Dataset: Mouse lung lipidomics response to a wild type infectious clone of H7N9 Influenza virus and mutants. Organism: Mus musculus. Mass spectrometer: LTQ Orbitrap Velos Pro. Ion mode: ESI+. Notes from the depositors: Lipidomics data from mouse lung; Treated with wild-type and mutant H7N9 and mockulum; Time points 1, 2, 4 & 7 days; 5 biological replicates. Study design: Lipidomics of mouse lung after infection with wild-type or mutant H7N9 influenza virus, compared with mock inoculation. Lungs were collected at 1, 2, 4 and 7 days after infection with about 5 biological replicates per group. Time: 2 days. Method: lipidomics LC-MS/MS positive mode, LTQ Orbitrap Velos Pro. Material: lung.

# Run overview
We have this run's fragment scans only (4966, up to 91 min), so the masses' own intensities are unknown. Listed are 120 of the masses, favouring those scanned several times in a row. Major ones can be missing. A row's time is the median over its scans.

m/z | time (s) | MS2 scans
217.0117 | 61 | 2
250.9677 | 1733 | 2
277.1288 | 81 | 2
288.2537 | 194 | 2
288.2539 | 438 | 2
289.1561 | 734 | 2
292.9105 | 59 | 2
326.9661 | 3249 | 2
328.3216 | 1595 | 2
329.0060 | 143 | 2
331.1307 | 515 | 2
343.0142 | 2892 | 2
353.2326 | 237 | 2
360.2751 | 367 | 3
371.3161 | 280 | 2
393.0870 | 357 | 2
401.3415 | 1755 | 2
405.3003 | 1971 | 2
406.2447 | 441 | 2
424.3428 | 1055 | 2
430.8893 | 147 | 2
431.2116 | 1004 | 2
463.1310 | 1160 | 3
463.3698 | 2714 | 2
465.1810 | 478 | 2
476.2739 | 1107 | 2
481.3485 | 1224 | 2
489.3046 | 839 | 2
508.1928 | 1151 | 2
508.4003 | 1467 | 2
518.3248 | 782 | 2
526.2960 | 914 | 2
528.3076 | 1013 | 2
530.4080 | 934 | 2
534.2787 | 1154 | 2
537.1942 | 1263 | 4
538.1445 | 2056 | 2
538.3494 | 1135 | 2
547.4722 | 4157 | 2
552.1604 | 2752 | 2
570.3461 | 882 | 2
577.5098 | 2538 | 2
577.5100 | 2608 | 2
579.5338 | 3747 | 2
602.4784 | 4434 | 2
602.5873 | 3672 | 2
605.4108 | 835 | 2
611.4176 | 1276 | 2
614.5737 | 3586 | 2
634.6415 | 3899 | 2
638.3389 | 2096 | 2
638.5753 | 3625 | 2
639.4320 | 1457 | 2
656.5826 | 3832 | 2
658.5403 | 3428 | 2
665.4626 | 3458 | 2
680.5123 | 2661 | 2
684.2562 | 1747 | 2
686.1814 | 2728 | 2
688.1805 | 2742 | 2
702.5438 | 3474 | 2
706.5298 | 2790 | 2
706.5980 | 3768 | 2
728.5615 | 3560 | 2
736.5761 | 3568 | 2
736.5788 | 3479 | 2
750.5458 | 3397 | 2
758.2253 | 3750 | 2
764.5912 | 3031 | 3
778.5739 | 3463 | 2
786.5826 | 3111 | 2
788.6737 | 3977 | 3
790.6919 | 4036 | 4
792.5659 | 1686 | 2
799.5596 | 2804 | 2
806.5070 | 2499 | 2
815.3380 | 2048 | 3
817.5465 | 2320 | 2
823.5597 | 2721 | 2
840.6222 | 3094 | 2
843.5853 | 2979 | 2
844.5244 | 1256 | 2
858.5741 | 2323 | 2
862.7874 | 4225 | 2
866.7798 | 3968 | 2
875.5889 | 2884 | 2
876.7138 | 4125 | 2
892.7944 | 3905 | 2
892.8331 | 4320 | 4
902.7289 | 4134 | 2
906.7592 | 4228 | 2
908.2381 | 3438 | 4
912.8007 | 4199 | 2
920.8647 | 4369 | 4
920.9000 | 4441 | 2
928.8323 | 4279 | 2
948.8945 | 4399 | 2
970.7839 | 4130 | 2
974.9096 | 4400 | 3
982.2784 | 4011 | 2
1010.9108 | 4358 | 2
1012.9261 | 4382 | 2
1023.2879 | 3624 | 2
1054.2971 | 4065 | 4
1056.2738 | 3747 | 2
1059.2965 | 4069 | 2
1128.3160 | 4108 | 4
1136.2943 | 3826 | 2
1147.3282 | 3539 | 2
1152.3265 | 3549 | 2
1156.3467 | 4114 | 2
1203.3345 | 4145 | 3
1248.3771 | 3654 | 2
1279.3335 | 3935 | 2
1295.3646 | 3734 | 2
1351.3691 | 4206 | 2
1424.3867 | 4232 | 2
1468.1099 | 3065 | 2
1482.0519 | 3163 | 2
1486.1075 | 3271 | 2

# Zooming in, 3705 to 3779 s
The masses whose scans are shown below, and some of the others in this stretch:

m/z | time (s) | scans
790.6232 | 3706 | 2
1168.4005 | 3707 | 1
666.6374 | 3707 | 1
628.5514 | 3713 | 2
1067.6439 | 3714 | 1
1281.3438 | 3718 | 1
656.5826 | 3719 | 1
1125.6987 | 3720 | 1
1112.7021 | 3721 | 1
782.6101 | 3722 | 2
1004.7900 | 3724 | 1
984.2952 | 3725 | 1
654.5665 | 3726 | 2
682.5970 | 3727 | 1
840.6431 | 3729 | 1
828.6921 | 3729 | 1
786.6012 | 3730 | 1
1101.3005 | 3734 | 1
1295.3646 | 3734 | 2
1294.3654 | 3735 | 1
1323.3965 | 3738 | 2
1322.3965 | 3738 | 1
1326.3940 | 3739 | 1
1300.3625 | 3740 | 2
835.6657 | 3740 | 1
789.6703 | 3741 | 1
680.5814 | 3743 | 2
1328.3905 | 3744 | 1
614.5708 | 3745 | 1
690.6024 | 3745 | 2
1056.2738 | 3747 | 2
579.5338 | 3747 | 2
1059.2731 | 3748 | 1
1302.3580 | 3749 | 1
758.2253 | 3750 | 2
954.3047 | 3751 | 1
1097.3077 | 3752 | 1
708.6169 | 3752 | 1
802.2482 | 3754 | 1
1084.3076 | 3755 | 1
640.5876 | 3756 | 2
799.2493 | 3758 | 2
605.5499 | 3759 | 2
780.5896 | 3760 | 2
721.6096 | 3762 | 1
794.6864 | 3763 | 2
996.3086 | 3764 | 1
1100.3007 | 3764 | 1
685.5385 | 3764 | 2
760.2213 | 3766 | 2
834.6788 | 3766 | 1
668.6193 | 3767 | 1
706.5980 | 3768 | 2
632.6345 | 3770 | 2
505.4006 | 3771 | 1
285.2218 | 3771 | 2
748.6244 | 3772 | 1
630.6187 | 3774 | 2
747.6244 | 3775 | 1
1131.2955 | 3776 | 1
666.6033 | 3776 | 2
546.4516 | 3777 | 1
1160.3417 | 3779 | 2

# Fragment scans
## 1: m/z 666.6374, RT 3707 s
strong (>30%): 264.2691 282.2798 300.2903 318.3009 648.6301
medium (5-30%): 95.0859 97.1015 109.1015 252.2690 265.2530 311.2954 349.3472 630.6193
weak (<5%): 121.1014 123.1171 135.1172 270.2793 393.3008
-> Ion C42H84NO4+, likely [M+H]+ of C42H83NO4; structure open. Estimated probability 1.00. Likely class: Sphingolipids.
Peak formulas, by exact mass:
  95.0859 C7H11+
  97.1015 C7H13+
  109.1015 C8H13+
  121.1014 C9H13+
  123.1171 C9H15+
  252.2690 C17H34N+
  264.2691 C18H34N+
  265.2530 C18H33O+
  270.2793 C17H36NO+
  282.2798 C18H36NO+
  300.2903 C18H38NO2+
  311.2954 C20H39O2+
  318.3009 C18H40NO3+
  349.3472 C24H45O+
  630.6193 C42H80NO2+ (loss of 2 H2O)
  648.6301 C42H82NO3+ (loss of H2O)

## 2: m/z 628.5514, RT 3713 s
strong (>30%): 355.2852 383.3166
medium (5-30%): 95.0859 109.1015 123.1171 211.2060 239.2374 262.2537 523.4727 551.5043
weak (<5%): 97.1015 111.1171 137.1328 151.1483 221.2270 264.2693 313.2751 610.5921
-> Ion C37H74NO6+, likely [M+NH4]+ of C37H70O6; structure open. Estimated probability 0.97. Likely class: Glycerolipids.
Peak formulas, by exact mass:
  95.0859 C7H11+
  109.1015 C8H13+
  123.1171 C9H15+
  211.2060 C14H27O+
  239.2374 C16H31O+
  262.2537 C18H32N+
  355.2852 C21H39O4+
  383.3166 C23H43O4+
  523.4727 C33H63O4+
  551.5043 C35H67O4+ (loss of C2H7NO2)

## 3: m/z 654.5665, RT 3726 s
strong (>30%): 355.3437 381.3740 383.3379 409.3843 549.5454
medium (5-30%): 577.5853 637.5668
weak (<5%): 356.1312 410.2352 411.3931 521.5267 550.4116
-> Composition C39H76NO6+; not identified further. This scan alone may not settle the call.

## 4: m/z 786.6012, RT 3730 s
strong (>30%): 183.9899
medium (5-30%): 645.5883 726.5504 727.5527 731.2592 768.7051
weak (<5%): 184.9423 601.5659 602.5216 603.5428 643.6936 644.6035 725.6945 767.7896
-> Best ion formula, uncertain: C44H85NO8P+. Much of the strong signal is not assigned to this ion.

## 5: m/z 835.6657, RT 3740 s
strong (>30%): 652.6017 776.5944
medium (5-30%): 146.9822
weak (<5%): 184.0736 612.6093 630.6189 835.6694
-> [M+Na]+ of SM 42:2;O2, C47H93N2O6P. Estimated probability 0.95.
Peak formulas, by exact mass:
  146.9822 C2H5NaO4P+
  776.5944 C44H84NNaO6P+ (loss of C3H9N)
  835.6694 C47H93N2NaO6P+ precursor

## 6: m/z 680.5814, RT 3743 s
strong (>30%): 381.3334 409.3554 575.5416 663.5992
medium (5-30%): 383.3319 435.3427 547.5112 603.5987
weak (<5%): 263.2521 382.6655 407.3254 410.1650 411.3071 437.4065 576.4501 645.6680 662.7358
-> Composition C41H78NO6+; not identified further. Estimated probability 0.95. Likely class: Glycerolipids. This scan alone may not settle the call.
Peak formulas, by exact mass:
  547.5112 C36H67O3+
  575.5416 C38H71O3+

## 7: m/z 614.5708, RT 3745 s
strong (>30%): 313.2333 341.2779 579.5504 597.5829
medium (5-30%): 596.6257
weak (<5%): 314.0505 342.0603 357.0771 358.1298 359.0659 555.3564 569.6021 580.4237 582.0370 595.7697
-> Best ion formula, uncertain: C37H76NO5+. Much of the strong signal is not assigned to this ion.

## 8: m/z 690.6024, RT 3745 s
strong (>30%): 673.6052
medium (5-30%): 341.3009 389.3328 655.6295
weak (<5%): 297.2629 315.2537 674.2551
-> Composition C43H80NO5+; not identified further. This scan alone may not settle the call.

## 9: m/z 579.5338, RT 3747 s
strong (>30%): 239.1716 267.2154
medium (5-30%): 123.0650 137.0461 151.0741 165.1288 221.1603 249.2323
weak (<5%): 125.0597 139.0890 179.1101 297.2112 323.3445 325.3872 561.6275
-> Composition C37H71O4+; not identified further. This scan alone may not settle the call.

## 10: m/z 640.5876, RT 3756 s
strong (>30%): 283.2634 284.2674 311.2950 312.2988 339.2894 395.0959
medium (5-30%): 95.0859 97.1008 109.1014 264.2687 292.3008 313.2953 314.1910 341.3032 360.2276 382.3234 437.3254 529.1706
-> Best ion formula, uncertain: C39H78NO5+.
Peak formulas, by exact mass:
  95.0859 C7H11+
  97.1008 C7H13+
  109.1014 C8H13+
  264.2687 C18H34N+
  283.2634 C18H35O2+
  292.3008 C20H38N+
  311.2950 C20H39O2+
  339.2894 C21H39O3+

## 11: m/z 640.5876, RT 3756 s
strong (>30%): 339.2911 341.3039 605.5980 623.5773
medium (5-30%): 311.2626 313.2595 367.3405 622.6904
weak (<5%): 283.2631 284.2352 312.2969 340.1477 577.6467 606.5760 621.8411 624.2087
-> Composition C39H78NO5+; not identified further. This scan alone may not settle the call. Much of the strong signal is not assigned to this ion.

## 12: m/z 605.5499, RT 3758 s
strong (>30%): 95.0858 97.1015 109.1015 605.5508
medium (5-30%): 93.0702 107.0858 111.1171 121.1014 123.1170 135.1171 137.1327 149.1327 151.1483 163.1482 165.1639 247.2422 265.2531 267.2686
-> Ion C39H73O4+, likely [M+H-H2O]+ of C39H74O5; structure open. Estimated probability 0.95. Likely class: Glycerolipids.
Peak formulas, by exact mass:
  93.0702 C7H9+
  95.0858 C7H11+
  97.1015 C7H13+
  107.0858 C8H11+
  109.1015 C8H13+
  111.1171 C8H15+
  121.1014 C9H13+
  123.1170 C9H15+
  135.1171 C10H15+
  137.1327 C10H17+
  149.1327 C11H17+
  151.1483 C11H19+
  163.1482 C12H19+
  165.1639 C12H21+
  247.2422 C18H31+
  265.2531 C18H33O+
  267.2686 C18H35O+
  605.5508 C39H73O4+ precursor

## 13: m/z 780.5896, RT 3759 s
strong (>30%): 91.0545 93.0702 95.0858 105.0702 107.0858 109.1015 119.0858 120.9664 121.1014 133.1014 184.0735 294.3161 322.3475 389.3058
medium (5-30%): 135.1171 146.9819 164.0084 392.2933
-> Composition C45H83NO7P+; not identified further. Estimated probability 1.00. Likely class: Glycerophospholipids.
Peak formulas, by exact mass:
  91.0545 C7H7+
  93.0702 C7H9+
  95.0858 C7H11+
  105.0702 C8H9+
  107.0858 C8H11+
  109.1015 C8H13+
  119.0858 C9H11+
  121.1014 C9H13+
  133.1014 C10H13+
  135.1171 C10H15+
  184.0735 C5H15NO4P+
  294.3161 C20H40N+
  322.3475 C22H44N+
  389.3058 C25H41O3+
  392.2933 C20H43NO4P+

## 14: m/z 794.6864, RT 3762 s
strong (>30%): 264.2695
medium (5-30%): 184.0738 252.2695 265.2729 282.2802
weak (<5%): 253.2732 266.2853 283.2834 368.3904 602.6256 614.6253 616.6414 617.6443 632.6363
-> Ion C48H92NO7+, likely [M+H-H2O]+ of C48H93NO8; structure open. Estimated probability 0.99. Likely class: Sphingolipids.
Peak formulas, by exact mass:
  252.2695 C17H34N+
  264.2695 C18H34N+
  282.2802 C18H36NO+
  616.6414 C42H82NO+

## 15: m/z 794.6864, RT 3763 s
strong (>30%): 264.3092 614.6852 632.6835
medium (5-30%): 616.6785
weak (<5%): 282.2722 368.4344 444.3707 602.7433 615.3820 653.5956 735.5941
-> Composition C48H92NO7+; not identified further. This scan alone may not settle the call.

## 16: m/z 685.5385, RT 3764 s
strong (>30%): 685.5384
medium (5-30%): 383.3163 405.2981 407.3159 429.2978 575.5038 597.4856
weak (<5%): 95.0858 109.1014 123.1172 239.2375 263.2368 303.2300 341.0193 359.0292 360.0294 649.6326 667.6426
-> Ion C41H74NaO6+, likely [M+Na]+ of C41H74O6; structure open. Estimated probability 0.98. Likely class: Glycerolipids.
Peak formulas, by exact mass:
  95.0858 C7H11+
  109.1014 C8H13+
  123.1172 C9H15+
  239.2375 C16H31O+
  263.2368 C18H31O+
  303.2300 C18H32NaO2+
  383.3163 C23H43O4+
  405.2981 C23H42NaO4+
  429.2978 C25H42NaO4+
  597.4856 C37H66NaO4+ (loss of C4H8O2)
  685.5384 C41H74NaO6+ precursor

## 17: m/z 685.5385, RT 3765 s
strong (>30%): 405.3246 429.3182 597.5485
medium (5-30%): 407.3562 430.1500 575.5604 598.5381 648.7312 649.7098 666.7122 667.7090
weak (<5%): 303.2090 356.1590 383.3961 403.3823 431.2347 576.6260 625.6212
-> Ion C41H74NaO6+, likely [M+Na]+ of C41H74O6; structure open. Estimated probability 0.92. Likely class: Glycerolipids. This scan alone may not settle the call.
Peak formulas, by exact mass:
  429.3182 C22H46NaO6+
  597.5485 C37H73O5+ (loss of C4HNaO)

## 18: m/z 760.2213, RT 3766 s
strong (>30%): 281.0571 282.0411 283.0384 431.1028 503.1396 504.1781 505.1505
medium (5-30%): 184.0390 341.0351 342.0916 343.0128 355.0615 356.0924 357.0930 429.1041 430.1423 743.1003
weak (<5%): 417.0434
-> Reads as siloxane background ion. This scan alone may not settle the call. Estimated probability 0.93.

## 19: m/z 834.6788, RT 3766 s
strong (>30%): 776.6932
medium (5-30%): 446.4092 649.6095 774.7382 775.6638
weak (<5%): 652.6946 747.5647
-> Best ion formula, uncertain: C48H93NNaO8+. This ion alone may not settle the call.

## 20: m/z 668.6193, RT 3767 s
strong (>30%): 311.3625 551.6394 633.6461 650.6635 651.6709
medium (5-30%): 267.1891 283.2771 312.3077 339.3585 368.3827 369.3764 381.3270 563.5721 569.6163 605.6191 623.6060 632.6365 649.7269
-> Best ion formula, uncertain: C41H82NO5+. Much of the strong signal is not assigned to this ion.

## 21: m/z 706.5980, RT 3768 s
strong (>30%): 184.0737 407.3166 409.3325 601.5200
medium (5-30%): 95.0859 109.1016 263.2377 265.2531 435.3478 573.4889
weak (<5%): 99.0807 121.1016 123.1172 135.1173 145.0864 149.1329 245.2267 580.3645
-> [M+NH4]+ of TG 40:3, C43H76O6 (rule-based lipid annotation).
Peak formulas, by exact mass:
  95.0859 C7H11+
  109.1016 C8H13+
  123.1172 C9H15+
  135.1173 C10H15+
  245.2267 C18H29+
  263.2377 C18H31O+
  265.2531 C18H33O+
  407.3166 C25H43O4+
  409.3325 C25H45O4+
  435.3478 C27H47O4+
  573.4889 C37H65O4+
  601.5200 C39H69O4+

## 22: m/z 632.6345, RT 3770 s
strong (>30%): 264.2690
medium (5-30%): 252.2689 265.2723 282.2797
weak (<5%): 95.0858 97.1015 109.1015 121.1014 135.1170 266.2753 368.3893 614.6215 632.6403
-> Cer 18:1;O2/24:0, C42H83NO3, [M+H-H2O]+; ceramide by its class-specific fragments. Double-bond positions are not determined.
Peak formulas, by exact mass:
  252.2689 C17H34N+
  264.2690 C18H34N+
  282.2797 C18H36NO+
  632.6403 C42H82NO2+ precursor

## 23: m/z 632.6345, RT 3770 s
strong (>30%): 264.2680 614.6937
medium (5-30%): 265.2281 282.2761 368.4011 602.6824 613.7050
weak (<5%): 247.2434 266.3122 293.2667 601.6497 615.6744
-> ceramide; Cer 18:1;O2/24:0; C42H83NO3; [M+H-H2O]+.
Peak formulas, by exact mass:
  264.2680 C18H34N+

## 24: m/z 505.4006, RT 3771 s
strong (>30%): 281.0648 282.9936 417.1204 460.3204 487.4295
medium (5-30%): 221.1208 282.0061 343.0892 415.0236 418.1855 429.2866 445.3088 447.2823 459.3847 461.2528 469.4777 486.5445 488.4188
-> Reads as siloxane background ion. This scan alone may not settle the call. Estimated probability 0.93.

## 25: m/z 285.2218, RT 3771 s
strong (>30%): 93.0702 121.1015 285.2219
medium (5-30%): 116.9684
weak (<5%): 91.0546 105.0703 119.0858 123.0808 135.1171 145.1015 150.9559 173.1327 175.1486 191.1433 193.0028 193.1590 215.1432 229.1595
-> Composition C20H29O+; not identified further. Estimated probability 0.99. Likely class: Prenol lipids.
Peak formulas, by exact mass:
  93.0702 C7H9+
  121.1015 C9H13+
  193.1590 C13H21O+ (loss of C7H8)
  285.2219 C20H29O+ precursor

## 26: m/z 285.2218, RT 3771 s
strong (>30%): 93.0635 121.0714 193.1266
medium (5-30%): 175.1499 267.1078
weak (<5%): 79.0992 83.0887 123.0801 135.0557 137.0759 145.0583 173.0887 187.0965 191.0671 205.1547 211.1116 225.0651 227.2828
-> Composition C20H29O+; not identified further. This scan alone may not settle the call. Much of the strong signal is not assigned to this ion.

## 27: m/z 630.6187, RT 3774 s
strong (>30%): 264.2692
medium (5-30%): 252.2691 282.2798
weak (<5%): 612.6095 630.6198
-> Ion C42H80NO2+, likely [M+H-H2O]+ of C42H81NO3; structure open. Estimated probability 1.00. Likely class: Sphingolipids.
Peak formulas, by exact mass:
  252.2691 C17H34N+
  264.2692 C18H34N+
  282.2798 C18H36NO+
  630.6198 C42H80NO2+ precursor

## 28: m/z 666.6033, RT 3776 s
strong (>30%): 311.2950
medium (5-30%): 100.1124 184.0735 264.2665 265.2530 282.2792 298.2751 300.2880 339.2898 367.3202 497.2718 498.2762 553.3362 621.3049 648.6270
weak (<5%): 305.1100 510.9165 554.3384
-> Ion C41H80NO5+, likely [M+NH4]+ of C41H76O5; structure open. Estimated probability 0.98. Likely class: Glycerolipids.
Peak formulas, by exact mass:
  265.2530 C18H33O+
  282.2792 C18H36NO+
  298.2751 C18H36NO2+
  311.2950 C20H39O2+
  339.2898 C21H39O3+
  367.3202 C23H43O3+

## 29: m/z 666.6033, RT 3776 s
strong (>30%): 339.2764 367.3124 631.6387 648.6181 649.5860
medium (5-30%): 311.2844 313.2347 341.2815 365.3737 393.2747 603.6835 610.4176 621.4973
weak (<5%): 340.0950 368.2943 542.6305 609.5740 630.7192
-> Composition C41H80NO5+; not identified further. This scan alone may not settle the call. Much of the strong signal is not assigned to this ion.

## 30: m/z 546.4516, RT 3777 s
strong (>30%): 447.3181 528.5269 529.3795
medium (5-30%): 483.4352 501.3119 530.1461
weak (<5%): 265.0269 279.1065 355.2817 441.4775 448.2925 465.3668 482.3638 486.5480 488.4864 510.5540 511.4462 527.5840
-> Best ion formula, uncertain: C34H60NO4+. This scan alone may not settle the call. Much of the strong signal is not assigned to this ion.

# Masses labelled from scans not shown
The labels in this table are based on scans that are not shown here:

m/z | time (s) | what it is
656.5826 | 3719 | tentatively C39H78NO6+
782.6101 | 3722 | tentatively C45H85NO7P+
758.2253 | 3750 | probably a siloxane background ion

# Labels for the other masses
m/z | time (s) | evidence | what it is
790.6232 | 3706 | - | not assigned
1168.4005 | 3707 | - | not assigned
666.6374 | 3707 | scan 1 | probably C42H83NO4 [M+H]+
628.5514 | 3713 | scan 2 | probably C37H70O6 [M+NH4]+
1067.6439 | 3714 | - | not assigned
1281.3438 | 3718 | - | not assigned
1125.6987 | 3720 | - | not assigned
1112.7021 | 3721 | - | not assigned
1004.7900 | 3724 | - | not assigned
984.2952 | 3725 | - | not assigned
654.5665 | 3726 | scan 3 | probably C39H76NO6+
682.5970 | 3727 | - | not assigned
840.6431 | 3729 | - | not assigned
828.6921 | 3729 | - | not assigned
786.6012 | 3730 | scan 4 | tentatively C44H85NO8P+ (the spectrum may be mixed)
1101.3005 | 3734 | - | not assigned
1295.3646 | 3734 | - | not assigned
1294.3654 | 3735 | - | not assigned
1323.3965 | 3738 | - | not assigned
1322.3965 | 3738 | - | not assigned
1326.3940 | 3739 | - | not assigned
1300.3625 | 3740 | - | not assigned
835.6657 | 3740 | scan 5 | SM 42:2;O2, C47H93N2O6P [M+Na]+
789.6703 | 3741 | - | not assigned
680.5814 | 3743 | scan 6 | probably C41H78NO6+
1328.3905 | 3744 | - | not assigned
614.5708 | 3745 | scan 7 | tentatively C37H76NO5+ (the spectrum may be mixed)
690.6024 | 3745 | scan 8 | probably C43H80NO5+
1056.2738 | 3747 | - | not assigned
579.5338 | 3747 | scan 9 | probably C37H71O4+
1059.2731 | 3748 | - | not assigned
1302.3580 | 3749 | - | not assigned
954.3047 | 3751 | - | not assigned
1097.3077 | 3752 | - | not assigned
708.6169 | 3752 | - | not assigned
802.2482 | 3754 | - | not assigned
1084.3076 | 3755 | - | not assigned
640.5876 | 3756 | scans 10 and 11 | tentatively C39H78NO5+
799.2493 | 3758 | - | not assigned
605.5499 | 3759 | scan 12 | probably C39H74O5 [M+H-H2O]+
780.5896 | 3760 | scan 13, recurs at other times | C45H83NO7P+ (perhaps background, or a peak's tail)
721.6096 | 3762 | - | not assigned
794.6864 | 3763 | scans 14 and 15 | probably C48H93NO8 [M+H-H2O]+
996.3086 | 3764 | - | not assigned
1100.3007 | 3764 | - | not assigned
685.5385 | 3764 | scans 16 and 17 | probably C41H74O6 [M+Na]+
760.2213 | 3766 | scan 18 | probably a siloxane background ion
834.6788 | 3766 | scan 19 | tentatively C48H93NNaO8+
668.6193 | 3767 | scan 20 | tentatively C41H82NO5+ (the spectrum may be mixed)
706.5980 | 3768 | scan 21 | TG 40:3, C43H76O6 [M+NH4]+
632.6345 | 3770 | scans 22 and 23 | Cer 18:1;O2/24:0, C42H83NO3 [M+H-H2O]+
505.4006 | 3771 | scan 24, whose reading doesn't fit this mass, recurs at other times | not assigned (perhaps background, or a peak's tail)
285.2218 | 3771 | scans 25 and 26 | C20H29O+
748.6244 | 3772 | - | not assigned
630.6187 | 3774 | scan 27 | probably C42H81NO3 [M+H-H2O]+
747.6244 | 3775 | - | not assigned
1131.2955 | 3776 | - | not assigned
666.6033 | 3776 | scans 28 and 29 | probably C41H76O5 [M+NH4]+
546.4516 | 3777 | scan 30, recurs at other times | tentatively C34H60NO4+ (the spectrum may be mixed) (perhaps background, or a peak's tail)
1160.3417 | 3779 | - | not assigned